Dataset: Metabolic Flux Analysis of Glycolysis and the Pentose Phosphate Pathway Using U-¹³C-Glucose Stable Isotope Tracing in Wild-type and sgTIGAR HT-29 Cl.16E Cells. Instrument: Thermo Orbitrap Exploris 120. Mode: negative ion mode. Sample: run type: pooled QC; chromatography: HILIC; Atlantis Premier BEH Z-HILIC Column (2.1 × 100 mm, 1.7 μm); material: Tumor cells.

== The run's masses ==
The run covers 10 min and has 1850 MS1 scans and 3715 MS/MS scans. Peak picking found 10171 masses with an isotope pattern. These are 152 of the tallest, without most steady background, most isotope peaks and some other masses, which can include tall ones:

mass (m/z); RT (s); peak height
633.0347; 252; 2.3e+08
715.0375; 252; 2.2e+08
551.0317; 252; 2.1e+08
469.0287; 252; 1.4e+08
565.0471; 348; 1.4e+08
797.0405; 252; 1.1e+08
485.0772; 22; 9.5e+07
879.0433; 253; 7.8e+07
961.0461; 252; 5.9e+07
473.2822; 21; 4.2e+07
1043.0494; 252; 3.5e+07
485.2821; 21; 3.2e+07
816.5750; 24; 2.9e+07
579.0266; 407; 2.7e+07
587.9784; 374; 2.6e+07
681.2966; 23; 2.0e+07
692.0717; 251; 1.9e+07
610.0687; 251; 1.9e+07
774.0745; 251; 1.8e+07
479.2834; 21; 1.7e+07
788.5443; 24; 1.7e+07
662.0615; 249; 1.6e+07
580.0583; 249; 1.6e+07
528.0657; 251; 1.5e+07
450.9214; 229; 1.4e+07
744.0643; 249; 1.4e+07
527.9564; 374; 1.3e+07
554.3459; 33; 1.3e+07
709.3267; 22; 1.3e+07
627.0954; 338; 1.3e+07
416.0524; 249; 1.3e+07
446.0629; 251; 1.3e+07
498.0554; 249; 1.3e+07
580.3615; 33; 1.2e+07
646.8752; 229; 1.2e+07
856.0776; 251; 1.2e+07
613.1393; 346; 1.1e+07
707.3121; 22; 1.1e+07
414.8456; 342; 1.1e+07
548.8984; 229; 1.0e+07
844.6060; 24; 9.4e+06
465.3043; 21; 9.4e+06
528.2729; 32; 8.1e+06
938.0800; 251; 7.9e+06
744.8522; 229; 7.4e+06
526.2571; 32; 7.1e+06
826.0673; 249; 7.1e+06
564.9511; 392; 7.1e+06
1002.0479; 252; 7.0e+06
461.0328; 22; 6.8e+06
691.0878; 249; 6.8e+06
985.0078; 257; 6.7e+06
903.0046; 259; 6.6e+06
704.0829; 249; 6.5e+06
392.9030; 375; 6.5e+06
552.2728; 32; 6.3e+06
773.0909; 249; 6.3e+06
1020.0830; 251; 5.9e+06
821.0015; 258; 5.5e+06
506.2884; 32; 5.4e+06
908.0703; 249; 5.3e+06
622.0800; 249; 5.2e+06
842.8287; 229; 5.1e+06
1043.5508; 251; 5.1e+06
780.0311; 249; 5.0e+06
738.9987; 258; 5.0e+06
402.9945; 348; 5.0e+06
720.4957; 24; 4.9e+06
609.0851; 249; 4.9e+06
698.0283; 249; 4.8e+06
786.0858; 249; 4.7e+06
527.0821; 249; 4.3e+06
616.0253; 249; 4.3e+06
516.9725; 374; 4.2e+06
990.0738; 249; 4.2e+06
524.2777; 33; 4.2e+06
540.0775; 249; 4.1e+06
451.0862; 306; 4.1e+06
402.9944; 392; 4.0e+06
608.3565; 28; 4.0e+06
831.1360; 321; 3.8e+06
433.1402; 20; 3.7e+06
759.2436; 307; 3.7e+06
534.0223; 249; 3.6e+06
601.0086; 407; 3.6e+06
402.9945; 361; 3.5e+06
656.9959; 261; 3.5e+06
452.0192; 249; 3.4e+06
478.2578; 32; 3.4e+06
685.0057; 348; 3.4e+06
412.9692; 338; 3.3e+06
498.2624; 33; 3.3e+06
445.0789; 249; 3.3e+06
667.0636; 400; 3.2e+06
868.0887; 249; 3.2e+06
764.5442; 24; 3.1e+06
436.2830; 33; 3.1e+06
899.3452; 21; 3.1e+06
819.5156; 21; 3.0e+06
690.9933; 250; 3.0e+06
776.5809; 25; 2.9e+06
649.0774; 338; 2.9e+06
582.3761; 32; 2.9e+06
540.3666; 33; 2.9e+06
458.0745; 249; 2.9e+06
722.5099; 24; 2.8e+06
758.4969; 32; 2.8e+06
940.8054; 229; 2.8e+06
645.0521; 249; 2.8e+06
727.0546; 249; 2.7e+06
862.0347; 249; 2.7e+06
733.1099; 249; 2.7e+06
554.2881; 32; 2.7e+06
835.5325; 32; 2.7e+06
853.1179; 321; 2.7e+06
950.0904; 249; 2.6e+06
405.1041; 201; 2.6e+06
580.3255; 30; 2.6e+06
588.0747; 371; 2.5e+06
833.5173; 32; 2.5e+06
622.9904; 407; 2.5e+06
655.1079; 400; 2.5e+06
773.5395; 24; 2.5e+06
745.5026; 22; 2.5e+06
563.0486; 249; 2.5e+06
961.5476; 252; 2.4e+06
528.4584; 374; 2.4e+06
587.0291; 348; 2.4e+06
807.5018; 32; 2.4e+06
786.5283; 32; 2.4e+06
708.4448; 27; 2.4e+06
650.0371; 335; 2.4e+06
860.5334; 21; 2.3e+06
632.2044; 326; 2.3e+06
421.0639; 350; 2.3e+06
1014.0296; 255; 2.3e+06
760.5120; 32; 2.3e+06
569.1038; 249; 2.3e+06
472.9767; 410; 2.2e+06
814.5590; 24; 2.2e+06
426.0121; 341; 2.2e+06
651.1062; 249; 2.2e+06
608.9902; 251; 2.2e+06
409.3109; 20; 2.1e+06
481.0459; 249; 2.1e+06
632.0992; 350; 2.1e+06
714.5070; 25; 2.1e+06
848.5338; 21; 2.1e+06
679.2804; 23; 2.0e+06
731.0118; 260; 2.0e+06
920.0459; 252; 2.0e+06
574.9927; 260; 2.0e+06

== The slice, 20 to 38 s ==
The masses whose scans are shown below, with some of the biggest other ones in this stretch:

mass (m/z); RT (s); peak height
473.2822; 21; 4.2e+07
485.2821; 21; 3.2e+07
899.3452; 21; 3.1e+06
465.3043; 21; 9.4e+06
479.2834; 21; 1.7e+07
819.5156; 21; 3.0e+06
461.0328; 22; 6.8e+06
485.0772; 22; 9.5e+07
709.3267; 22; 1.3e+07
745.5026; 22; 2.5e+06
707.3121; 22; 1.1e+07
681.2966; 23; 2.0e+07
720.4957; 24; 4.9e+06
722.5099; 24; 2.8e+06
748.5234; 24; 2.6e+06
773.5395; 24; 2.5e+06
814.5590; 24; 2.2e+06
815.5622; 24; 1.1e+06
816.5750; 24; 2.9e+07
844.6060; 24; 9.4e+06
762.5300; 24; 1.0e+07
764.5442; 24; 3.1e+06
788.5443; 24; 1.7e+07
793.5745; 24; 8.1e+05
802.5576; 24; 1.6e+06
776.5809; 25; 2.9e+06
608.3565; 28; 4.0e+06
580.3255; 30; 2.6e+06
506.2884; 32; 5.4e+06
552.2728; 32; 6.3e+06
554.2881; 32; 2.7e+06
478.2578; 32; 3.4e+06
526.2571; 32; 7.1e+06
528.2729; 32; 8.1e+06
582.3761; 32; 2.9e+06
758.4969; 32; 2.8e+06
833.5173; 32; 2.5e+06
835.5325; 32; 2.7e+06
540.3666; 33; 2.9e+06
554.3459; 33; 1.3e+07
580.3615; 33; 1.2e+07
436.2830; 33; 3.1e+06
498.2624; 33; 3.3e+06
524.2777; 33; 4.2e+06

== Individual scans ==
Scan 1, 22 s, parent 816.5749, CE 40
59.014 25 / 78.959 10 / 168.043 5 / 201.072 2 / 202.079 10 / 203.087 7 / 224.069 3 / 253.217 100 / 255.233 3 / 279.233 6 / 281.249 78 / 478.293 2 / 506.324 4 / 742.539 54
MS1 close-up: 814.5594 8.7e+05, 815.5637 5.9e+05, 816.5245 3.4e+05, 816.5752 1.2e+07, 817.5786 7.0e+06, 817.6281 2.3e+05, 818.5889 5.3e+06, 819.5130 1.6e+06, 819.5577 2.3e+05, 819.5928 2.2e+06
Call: phosphatidylcholine; PC 16:1_18:1; C42H80NO8P; [M+CH3COO]-.
Annotated peaks: 742.539 = C41H77NO8P-; 281.249 = C18H33O2-; 279.233 = C18H31O2-; 253.217 = C16H29O2-; 168.043 = C4H11NO4P-; 78.959 = O3P-; 59.014 = C2H3O2-

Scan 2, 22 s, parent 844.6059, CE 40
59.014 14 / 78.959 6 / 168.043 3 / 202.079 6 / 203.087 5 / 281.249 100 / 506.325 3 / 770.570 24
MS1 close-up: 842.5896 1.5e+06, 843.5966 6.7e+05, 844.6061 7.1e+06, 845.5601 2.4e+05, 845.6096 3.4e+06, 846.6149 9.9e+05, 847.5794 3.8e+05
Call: Level 3: PC 18:1_18:1 | C44H84NO8P | [M+CH3COO]-.
Annotated peaks: 770.570 = C43H81NO8P-; 281.249 = C18H33O2-; 78.959 = O3P-; 59.014 = C2H3O2-

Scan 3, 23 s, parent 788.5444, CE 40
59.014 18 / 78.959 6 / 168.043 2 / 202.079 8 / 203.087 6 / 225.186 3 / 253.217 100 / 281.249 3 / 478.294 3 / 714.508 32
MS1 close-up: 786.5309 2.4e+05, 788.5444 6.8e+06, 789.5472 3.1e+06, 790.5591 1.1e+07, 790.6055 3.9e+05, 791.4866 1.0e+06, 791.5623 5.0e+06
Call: Lipid: PC 16:1_16:1 (C40H76NO8P, [M+CH3COO]-).
Annotated peaks: 714.508 = C39H73NO8P-; 253.217 = C16H29O2-; 78.959 = O3P-; 59.014 = C2H3O2-

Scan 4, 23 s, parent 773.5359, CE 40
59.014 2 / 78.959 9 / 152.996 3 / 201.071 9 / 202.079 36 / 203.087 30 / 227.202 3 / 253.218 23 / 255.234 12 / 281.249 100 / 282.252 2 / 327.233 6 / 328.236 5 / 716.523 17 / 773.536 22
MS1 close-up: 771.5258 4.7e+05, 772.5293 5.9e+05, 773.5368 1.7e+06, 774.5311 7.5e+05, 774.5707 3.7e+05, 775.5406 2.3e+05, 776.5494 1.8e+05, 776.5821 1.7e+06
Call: PG 18:1_18:1, C42H79O10P, [M-H]-; phosphatidylglycerol (or its isomer BMP) by its class-specific fragments. Chain lengths come from the fragments; sn-positions and double-bond positions are open.
Annotated peaks: 773.536 = precursor; 327.233 = C22H31O2-; 281.249 = C18H33O2-; 255.234 = C16H31O2-; 253.218 = C16H29O2-; 78.959 = O3P-

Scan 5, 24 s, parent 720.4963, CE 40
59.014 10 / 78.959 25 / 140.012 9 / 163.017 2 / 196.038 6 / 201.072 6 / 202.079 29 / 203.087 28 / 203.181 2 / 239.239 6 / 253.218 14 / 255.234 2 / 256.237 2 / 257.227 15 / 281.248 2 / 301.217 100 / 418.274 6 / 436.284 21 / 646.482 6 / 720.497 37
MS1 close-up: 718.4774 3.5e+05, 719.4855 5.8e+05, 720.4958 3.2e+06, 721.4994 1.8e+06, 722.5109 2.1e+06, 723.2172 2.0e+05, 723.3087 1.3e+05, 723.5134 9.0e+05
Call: Ion C41H71NO7P-, likely [M-H]- of C41H72NO7P; structure open. Confidence 0.97. Likely class: Glycerophospholipids.
Annotated peaks: 720.497 = precursor; 436.284 = C21H43NO6P-; 418.274 = C21H41NO5P-; 301.217 = C20H29O2-; 257.227 = C19H29-; 253.218 = C16H29O2-; 239.239 = C16H31O-; 196.038 = C5H11NO5P-; 140.012 = C2H7NO4P-; 78.959 = O3P-; 59.014 = C2H3O2-

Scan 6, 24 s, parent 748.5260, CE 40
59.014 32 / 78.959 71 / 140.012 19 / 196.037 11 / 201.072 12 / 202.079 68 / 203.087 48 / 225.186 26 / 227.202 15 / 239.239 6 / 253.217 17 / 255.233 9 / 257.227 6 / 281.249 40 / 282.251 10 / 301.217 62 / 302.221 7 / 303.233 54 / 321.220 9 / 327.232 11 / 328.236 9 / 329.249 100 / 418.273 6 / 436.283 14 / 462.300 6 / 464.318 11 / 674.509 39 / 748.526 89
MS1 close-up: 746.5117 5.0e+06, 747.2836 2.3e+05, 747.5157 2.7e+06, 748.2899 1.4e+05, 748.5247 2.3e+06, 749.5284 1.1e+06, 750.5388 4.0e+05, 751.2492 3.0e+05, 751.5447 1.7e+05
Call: Low-mass fragments fit 59.014 C2H3O2-. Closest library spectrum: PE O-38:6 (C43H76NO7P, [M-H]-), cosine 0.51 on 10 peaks; too weak to name it.

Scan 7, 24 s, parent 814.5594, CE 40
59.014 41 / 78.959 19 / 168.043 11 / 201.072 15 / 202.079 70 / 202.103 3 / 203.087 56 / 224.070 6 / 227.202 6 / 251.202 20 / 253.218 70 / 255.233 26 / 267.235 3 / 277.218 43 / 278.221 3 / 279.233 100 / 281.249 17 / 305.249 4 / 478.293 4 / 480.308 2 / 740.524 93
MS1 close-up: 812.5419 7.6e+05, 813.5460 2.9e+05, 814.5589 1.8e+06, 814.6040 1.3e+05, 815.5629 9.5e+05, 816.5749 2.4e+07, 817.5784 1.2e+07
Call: Lipid: PC 34:3 (C42H78NO8P, [M+CH3COO]-). Only the total of carbons and double bonds is known.
Annotated peaks: 740.524 = C41H75NO8P-; 478.293 = C23H45NO7P-; 281.249 = C18H33O2-; 279.233 = C18H31O2-; 277.218 = C18H29O2-; 255.233 = C16H31O2-; 253.218 = C16H29O2-; 251.202 = C16H27O2-; 227.202 = C14H27O2-; 224.070 = C7H15NO5P-; 168.043 = C4H11NO4P-; 78.959 = O3P-; 59.014 = C2H3O2-

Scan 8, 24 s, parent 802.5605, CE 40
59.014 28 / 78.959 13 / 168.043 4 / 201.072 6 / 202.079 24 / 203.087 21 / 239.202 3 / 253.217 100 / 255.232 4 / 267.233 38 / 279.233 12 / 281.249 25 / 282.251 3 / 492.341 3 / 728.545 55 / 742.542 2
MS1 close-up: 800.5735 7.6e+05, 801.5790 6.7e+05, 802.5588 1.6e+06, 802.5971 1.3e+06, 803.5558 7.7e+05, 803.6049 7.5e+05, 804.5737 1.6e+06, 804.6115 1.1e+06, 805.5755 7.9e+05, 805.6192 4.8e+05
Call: Elutes with scan 1, and the two masses fit one molecule, C42H80NO8P, as [M+CH3COO]- there and [M+HCOO]- here. That would make the ion C43H81NO10P-.
Annotated peaks: 281.249 = C18H33O2-; 279.233 = C18H31O2-; 267.233 = C17H31O2-; 255.232 = C16H31O2-; 253.217 = C16H29O2-; 168.043 = C4H11NO4P-; 78.959 = O3P-; 59.014 = C2H3O2-

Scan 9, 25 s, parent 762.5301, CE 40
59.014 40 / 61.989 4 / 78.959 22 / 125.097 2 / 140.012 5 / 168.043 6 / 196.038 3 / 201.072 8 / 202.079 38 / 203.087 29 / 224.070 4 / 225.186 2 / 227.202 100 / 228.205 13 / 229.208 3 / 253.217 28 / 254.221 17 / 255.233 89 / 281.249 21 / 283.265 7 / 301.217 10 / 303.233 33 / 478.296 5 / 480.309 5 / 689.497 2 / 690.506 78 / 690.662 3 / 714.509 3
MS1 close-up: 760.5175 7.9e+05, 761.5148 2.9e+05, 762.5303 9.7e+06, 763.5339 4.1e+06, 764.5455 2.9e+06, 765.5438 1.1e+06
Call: Ion formula probably C40H77NO10P-. Confidence 0.51.
Annotated peaks: 690.506 = C37H73NO8P-; 480.309 = C23H47NO7P-; 303.233 = C20H31O2-; 301.217 = C20H29O2-; 283.265 = C18H35O2-; 281.249 = C18H33O2-; 255.233 = C16H31O2-; 253.217 = C16H29O2-; 227.202 = C14H27O2-; 168.043 = C4H11NO4P-; 140.012 = C2H7NO4P-; 78.959 = O3P-; 59.014 = C2H3O2-

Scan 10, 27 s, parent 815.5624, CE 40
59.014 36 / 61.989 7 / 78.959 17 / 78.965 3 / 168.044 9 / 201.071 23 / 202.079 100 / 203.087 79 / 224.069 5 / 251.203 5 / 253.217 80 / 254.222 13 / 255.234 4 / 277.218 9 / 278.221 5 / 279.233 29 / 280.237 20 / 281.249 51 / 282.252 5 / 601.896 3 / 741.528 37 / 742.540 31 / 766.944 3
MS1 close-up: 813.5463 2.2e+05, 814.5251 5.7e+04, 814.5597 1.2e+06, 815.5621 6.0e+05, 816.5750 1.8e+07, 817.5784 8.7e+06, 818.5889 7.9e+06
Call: Lipid PC 34:3 (C42H78NO8P, [M+CH3COO]-); chains and positions are not fixed. The selected precursor is its M+1 isotope peak. Confidence 0.90.

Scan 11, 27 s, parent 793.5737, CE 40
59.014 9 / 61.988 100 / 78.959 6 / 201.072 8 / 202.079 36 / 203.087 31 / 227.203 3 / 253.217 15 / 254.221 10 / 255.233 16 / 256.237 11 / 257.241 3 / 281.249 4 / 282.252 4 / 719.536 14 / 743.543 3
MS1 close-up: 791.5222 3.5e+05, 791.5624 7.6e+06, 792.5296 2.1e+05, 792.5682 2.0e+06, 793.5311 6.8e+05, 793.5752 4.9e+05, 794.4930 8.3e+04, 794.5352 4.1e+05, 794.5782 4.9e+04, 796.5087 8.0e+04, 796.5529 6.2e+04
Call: Ion formula probably C41H82N2O10P-. This ion alone may not settle the call. Confidence 0.54. The spectrum may be mixed.
Annotated peaks: 719.536 = C38H76N2O8P-; 281.249 = C18H33O2-; 255.233 = C16H31O2-; 253.217 = C16H29O2-; 78.959 = O3P-; 59.014 = C2H3O2-

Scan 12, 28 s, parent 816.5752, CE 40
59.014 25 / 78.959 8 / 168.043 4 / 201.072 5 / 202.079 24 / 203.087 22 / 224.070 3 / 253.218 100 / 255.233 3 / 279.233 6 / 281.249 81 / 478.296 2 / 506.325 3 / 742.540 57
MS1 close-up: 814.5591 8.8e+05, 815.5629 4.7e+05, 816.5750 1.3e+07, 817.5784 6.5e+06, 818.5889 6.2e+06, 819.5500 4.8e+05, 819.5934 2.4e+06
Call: [M+CH3COO]- of PC 16:1_18:1, C42H80NO8P (rule-based lipid annotation). Double-bond positions are not determined.
Annotated peaks: 742.540 = C41H77NO8P-; 281.249 = C18H33O2-; 279.233 = C18H31O2-; 253.218 = C16H29O2-; 168.043 = C4H11NO4P-; 78.959 = O3P-; 59.014 = C2H3O2-

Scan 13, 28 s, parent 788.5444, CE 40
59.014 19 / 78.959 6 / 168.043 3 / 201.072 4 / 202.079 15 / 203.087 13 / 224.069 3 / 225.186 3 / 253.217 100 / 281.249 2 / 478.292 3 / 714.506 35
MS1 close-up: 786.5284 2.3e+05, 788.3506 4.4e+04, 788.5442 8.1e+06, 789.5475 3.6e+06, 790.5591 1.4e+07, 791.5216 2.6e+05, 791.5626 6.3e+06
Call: phosphatidylcholine; PC 16:1_16:1; C40H76NO8P; [M+CH3COO]-. Chain lengths come from the fragments; sn-positions and double-bond positions are open.
Annotated peaks: 714.506 = C39H73NO8P-; 253.217 = C16H29O2-; 78.959 = O3P-; 59.014 = C2H3O2-

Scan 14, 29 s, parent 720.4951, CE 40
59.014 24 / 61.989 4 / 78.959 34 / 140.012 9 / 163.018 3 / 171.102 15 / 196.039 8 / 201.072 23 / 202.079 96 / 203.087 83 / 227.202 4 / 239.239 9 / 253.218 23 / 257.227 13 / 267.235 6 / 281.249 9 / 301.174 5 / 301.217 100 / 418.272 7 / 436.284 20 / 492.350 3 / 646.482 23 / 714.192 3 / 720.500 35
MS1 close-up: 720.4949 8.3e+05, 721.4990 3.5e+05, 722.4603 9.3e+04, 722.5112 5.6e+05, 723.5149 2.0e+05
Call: Ion C41H71NO7P-, likely [M-H]- of C41H72NO7P; structure open. Confidence 0.98. Likely class: Glycerophospholipids.
Annotated peaks: 720.500 = precursor; 436.284 = C21H43NO6P-; 418.272 = C21H41NO5P-; 301.217 = C20H29O2-; 281.249 = C18H33O2-; 257.227 = C19H29-; 253.218 = C16H29O2-; 239.239 = C16H31O-; 227.202 = C14H27O2-; 171.102 = C9H15O3-; 140.012 = C2H7NO4P-; 78.959 = O3P-; 59.014 = C2H3O2-

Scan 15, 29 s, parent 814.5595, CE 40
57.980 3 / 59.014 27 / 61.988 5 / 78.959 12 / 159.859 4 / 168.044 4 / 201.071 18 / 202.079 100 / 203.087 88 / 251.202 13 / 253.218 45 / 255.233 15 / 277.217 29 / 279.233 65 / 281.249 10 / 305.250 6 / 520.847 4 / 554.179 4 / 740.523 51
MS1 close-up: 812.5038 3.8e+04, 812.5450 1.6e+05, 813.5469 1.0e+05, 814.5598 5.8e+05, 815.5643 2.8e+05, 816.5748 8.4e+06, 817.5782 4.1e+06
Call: Lipid: PC 16:1_18:2 (C42H78NO8P, [M+CH3COO]-).
Annotated peaks: 740.523 = C41H75NO8P-; 281.249 = C18H33O2-; 279.233 = C18H31O2-; 277.217 = C18H29O2-; 255.233 = C16H31O2-; 253.218 = C16H29O2-; 251.202 = C16H27O2-; 78.959 = O3P-; 59.014 = C2H3O2-

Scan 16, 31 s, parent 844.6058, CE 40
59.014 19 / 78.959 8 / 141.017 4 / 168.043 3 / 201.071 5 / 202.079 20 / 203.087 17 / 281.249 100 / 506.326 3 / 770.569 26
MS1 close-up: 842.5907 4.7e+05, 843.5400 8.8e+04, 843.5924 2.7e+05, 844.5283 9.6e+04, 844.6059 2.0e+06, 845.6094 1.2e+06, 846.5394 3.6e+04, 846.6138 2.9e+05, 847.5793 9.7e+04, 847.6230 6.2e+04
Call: phosphatidylcholine; PC 18:1_18:1; C44H84NO8P; [M+CH3COO]-.
Annotated peaks: 770.569 = C43H81NO8P-; 281.249 = C18H33O2-; 78.959 = O3P-; 59.014 = C2H3O2-

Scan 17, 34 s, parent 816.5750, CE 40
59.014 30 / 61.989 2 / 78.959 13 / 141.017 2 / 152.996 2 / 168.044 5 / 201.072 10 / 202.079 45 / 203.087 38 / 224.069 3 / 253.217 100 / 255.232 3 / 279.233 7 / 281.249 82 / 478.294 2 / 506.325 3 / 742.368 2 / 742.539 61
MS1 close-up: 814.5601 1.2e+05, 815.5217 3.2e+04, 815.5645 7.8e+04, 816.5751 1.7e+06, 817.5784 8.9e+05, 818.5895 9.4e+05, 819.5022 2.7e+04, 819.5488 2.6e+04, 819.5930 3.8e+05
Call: PC 16:1_18:1, C42H80NO8P, [M+CH3COO]-; phosphatidylcholine by its class-specific fragments.
Annotated peaks: 742.539 = C41H77NO8P-; 281.249 = C18H33O2-; 279.233 = C18H31O2-; 253.217 = C16H29O2-; 168.044 = C4H11NO4P-; 78.959 = O3P-; 59.014 = C2H3O2-

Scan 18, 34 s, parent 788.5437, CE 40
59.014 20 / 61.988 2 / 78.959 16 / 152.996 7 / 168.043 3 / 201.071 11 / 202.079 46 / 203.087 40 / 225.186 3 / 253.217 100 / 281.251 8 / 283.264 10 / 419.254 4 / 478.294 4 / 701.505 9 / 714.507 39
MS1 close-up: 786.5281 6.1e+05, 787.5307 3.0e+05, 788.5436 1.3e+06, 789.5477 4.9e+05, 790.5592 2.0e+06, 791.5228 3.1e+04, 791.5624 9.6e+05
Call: PC 16:1_16:1, C40H76NO8P, [M+CH3COO]-; phosphatidylcholine by its class-specific fragments. Double-bond positions are not determined.
Annotated peaks: 714.507 = C39H73NO8P-; 478.294 = C23H45NO7P-; 283.264 = C18H35O2-; 253.217 = C16H29O2-; 152.996 = C3H6O5P-; 78.959 = O3P-; 59.014 = C2H3O2-

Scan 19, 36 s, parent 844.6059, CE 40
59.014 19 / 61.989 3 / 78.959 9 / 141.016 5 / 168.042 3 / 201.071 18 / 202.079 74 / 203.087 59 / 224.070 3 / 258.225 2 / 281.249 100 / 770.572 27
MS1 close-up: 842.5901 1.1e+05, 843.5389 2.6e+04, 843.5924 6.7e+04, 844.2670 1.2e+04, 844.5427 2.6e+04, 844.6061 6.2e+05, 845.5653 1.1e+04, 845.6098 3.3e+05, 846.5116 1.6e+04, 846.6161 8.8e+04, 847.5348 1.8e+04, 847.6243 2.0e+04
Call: Level 3: PC 18:1_18:1 | C44H84NO8P | [M+CH3COO]-. Chain lengths come from the fragments; sn-positions and double-bond positions are open.
Annotated peaks: 770.572 = C43H81NO8P-; 281.249 = C18H33O2-; 78.959 = O3P-; 59.014 = C2H3O2-

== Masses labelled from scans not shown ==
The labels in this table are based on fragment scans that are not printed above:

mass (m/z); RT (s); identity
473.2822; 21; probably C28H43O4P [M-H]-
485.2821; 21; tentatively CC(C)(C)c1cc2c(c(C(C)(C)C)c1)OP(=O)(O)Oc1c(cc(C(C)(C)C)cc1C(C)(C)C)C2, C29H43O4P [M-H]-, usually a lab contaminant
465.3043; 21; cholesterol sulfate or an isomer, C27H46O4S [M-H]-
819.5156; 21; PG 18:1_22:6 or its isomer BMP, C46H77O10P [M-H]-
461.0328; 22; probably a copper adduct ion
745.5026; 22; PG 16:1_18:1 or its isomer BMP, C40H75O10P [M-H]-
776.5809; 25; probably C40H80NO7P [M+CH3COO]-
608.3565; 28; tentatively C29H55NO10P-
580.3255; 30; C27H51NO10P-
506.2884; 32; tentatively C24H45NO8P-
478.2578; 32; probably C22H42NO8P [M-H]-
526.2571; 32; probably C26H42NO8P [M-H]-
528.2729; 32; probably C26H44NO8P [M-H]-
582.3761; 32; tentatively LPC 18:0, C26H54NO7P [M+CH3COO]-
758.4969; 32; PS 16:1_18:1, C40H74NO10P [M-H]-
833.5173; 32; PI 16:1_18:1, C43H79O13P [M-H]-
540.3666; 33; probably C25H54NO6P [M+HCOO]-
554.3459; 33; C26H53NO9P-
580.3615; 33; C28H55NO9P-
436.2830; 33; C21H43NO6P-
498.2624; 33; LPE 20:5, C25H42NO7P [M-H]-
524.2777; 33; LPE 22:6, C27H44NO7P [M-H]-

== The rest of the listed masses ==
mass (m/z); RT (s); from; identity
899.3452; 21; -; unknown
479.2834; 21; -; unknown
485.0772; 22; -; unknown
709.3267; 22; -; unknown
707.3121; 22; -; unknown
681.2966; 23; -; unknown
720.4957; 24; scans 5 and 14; probably C41H72NO7P [M-H]-
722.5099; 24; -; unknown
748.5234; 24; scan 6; unknown
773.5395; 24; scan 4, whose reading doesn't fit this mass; unknown
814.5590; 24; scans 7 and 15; PC 34:3, C42H78NO8P [M+CH3COO]-
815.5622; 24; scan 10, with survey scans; probably an isotope peak of 814.5590
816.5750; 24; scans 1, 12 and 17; PC 16:1_18:1, C42H80NO8P [M+CH3COO]-
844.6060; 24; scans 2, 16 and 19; PC 18:1_18:1, C44H84NO8P [M+CH3COO]-
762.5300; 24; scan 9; tentatively C40H77NO10P-
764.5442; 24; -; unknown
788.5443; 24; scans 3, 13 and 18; PC 16:1_16:1, C40H76NO8P [M+CH3COO]-
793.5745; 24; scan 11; tentatively C41H82N2O10P- (the spectrum may be mixed)
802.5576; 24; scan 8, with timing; probably [M+HCOO]- of the molecule that gives 816.5750 (PC 16:1_18:1)
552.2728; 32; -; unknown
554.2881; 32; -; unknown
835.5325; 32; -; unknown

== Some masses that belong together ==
- At 24 s, 2 masses probably come from one molecule, PC 16:1_18:1 (C42H80NO8P): 816.5750 [M+CH3COO]- and 802.5576 [M+HCOO]-.